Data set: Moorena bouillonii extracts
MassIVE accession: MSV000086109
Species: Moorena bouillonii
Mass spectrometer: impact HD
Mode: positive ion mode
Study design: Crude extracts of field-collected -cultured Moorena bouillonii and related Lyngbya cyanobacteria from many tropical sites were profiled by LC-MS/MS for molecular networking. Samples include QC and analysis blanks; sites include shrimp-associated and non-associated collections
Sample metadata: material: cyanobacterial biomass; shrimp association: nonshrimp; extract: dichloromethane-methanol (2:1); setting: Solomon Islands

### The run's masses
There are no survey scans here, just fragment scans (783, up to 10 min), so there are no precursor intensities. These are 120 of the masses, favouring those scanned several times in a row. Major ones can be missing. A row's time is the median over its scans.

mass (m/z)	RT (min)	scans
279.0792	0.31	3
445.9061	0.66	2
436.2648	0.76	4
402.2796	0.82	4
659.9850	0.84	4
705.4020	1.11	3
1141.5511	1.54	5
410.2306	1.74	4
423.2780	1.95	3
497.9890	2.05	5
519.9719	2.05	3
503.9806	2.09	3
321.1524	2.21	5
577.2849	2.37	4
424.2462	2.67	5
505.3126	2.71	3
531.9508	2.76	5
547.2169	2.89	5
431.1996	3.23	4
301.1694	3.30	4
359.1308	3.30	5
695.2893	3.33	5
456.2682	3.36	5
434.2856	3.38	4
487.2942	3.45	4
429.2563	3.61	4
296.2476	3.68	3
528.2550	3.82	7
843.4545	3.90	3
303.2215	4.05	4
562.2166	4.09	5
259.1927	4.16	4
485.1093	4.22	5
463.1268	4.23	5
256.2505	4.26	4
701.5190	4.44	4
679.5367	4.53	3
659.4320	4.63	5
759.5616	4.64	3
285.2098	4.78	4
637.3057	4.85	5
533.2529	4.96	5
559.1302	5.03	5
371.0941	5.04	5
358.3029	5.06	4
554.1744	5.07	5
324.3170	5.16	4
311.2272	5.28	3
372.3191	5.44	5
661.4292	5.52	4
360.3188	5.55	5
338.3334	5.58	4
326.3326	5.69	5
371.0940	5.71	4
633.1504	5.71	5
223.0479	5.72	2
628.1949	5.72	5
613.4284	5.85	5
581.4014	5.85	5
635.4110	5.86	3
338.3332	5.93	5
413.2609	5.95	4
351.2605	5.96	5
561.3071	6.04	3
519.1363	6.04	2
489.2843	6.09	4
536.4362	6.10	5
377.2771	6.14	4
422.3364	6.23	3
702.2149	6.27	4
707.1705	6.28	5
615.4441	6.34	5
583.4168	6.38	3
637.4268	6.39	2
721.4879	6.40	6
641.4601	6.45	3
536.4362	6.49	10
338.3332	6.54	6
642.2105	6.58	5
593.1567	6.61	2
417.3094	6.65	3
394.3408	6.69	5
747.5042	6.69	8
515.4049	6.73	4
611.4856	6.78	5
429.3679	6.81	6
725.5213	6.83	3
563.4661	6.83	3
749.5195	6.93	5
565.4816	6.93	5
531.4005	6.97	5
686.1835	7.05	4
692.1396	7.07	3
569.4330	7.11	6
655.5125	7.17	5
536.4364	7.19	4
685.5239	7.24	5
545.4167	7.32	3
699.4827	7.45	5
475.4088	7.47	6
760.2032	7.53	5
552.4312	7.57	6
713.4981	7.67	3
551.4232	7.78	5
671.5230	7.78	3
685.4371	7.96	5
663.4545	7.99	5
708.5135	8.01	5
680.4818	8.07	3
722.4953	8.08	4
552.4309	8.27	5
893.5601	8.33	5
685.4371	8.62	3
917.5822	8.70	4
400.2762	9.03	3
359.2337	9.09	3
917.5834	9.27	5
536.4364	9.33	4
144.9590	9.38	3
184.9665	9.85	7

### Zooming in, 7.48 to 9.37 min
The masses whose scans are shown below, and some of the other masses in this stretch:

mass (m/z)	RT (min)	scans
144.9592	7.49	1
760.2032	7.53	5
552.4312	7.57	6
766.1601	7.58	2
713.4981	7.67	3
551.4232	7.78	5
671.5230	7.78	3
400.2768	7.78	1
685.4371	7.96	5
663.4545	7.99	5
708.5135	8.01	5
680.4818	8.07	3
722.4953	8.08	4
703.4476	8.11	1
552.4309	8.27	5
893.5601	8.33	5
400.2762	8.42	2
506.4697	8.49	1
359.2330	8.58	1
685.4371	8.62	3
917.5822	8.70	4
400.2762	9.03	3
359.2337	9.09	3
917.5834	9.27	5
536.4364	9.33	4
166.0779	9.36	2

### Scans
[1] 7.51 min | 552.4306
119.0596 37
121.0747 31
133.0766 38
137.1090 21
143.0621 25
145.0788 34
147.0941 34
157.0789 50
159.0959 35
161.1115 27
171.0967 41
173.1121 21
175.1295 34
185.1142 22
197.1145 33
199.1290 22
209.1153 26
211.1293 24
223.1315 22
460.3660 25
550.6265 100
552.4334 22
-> Small ions: 133.0766 C8H9N2+.

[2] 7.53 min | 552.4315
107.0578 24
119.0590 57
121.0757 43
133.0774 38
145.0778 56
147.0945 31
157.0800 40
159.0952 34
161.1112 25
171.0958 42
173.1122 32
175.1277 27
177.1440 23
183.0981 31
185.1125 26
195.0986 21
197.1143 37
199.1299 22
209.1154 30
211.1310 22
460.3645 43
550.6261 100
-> Small ions: 121.0757 C7H9N2+.

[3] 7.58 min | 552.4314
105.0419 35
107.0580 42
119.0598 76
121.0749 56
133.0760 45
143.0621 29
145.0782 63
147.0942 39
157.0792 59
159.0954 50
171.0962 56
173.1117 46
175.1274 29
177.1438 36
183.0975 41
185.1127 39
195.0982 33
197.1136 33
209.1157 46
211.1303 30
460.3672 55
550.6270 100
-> Small ions: 133.0760 C8H9N2+, 119.0598 C7H7N2+.

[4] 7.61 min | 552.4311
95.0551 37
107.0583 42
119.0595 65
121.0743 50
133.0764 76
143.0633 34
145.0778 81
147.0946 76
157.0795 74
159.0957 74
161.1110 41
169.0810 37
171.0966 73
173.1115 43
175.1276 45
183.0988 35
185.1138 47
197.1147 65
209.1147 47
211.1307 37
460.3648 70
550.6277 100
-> Small ions: 133.0764 C8H9N2+.

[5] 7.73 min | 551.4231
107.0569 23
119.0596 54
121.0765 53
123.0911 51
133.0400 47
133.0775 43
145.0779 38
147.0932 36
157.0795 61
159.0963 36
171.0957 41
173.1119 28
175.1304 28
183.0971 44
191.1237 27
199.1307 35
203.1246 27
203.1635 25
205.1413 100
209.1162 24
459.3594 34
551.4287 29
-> Small ions: 123.0911 C7H11N2+, 121.0765 C7H9N2+.

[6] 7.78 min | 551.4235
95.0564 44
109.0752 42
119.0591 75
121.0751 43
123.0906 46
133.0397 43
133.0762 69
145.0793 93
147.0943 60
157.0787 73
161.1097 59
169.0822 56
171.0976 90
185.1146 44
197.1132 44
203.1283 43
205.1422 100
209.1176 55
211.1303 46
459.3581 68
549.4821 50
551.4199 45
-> Small ions: 133.0762 C8H9N2+.

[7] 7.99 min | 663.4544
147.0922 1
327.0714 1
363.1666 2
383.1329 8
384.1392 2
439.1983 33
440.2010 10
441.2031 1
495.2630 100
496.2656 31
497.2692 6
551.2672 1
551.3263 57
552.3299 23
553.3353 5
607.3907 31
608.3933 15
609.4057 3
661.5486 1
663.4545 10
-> Mass differences fit C4H8 to 607.3907. Ion formula C42H64O4P+; adduct and structure open. This scan alone may not settle the call.

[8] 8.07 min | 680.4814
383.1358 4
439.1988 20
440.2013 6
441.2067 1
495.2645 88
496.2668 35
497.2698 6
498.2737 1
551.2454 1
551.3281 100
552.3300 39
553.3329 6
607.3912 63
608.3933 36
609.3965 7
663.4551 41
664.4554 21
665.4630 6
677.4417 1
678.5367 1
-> Mass differences fit NH3 to 663.4551. Peaks explained: 607.3912 C38H56O4P+, 551.3281 C34H48O4P+, 495.2645 C30H40O4P+. [M+NH4]+ of C42H63O4P, probably Tris(2,4-di-tert-butylphenyl)phosphate, CC(C)(C)c1ccc(OP(=O)(Oc2ccc(C(C)(C)C)cc2C(C)(C)C)Oc2ccc(C(C)(C)C)cc2C(C)(C)C)c(C(C)(C)C)c1.
Ranked candidates for C42H63O4P [M+NH4]+: Tris(2,4-di-tert-butylphenyl)phosphate, CC(C)(C)c1ccc(OP(=O)(Oc2ccc(C(C)(C)C)cc2C(C)(C)C)Oc2ccc(C(C)(C)C)cc2C(C)(C)C)c(C(C)(C)C)c1, p=80% | none of these, p=20%

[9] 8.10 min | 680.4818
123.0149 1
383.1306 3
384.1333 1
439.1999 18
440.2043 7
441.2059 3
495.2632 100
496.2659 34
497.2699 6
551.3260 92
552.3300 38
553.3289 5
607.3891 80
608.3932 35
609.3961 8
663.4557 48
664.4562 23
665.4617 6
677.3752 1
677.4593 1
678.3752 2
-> Mass differences fit NH3 to 663.4557. Fragments: 663.4557 C42H64O4P+, 607.3891 C38H56O4P+. Ion formula probably C42H67NO4P+.

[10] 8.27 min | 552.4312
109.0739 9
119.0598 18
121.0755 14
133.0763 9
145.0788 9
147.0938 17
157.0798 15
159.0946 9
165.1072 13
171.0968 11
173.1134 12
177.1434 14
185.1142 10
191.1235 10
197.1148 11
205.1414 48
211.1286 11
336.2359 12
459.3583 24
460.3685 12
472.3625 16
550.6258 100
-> Small ions: 133.0763 C8H9N2+, 121.0755 C7H9N2+, 119.0598 C7H7N2+.

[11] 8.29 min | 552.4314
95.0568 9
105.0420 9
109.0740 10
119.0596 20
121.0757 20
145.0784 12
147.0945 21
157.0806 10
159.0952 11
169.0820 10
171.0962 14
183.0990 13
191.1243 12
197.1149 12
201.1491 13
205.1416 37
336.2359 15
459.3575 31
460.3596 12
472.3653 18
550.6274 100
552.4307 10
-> Small ions: 121.0757 C7H9N2+.

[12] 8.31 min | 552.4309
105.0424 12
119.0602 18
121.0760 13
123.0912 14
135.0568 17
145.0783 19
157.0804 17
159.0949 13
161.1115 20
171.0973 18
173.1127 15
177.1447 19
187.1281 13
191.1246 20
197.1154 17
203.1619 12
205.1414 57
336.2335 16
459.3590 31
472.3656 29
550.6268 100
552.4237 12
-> Small ions: 123.0912 C7H11N2+, 121.0760 C7H9N2+, 119.0602 C7H7N2+.

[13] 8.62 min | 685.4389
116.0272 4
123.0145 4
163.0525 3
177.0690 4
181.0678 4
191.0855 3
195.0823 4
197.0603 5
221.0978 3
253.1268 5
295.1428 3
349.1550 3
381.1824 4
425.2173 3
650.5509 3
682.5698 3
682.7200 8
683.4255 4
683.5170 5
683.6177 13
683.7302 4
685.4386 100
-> Ion formula probably C42H63NaO4P+. This ion alone may not settle the call.

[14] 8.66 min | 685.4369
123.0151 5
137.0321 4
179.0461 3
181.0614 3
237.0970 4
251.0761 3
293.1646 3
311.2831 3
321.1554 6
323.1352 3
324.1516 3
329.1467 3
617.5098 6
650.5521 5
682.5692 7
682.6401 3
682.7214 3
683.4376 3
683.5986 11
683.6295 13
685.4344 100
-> Ion formula C42H63NaO4P+; adduct and structure open. This ion alone may not settle the call.

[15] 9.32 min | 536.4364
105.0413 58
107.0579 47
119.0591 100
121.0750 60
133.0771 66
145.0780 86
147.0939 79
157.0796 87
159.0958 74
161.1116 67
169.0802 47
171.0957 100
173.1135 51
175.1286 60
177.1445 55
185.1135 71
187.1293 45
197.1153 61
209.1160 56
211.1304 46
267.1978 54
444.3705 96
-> No annotation.

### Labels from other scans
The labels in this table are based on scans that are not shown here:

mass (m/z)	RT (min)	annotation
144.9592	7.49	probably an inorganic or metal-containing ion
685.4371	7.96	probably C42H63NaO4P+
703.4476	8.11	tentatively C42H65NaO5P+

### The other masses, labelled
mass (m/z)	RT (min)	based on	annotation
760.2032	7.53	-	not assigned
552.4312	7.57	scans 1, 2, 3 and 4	not assigned
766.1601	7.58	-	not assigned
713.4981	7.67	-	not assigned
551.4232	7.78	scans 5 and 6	not assigned
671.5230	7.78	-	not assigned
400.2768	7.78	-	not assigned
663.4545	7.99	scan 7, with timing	probably [M+H]+ of the molecule that gives 680.4818 (likely Tris(2,4-di-tert-butylphenyl)phosphate), usually a lab contaminant
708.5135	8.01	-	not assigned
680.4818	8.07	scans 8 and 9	likely Tris(2,4-di-tert-butylphenyl)phosphate, C42H63O4P [M+NH4]+, usually a lab contaminant
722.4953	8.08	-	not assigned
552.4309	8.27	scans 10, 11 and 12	not assigned
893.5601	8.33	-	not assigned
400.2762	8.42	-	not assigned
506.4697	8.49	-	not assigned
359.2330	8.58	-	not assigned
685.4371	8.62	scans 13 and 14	tentatively C42H63NaO4P+
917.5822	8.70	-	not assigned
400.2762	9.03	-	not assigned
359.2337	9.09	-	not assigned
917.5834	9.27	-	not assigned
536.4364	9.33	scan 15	not assigned
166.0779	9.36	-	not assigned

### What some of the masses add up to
- At 8.07 min, 2 masses probably come from one molecule, likely Tris(2,4-di-tert-butylphenyl)phosphate (C42H63O4P), usually a lab contaminant: 680.4818 [M+NH4]+ and 663.4545 [M+H]+.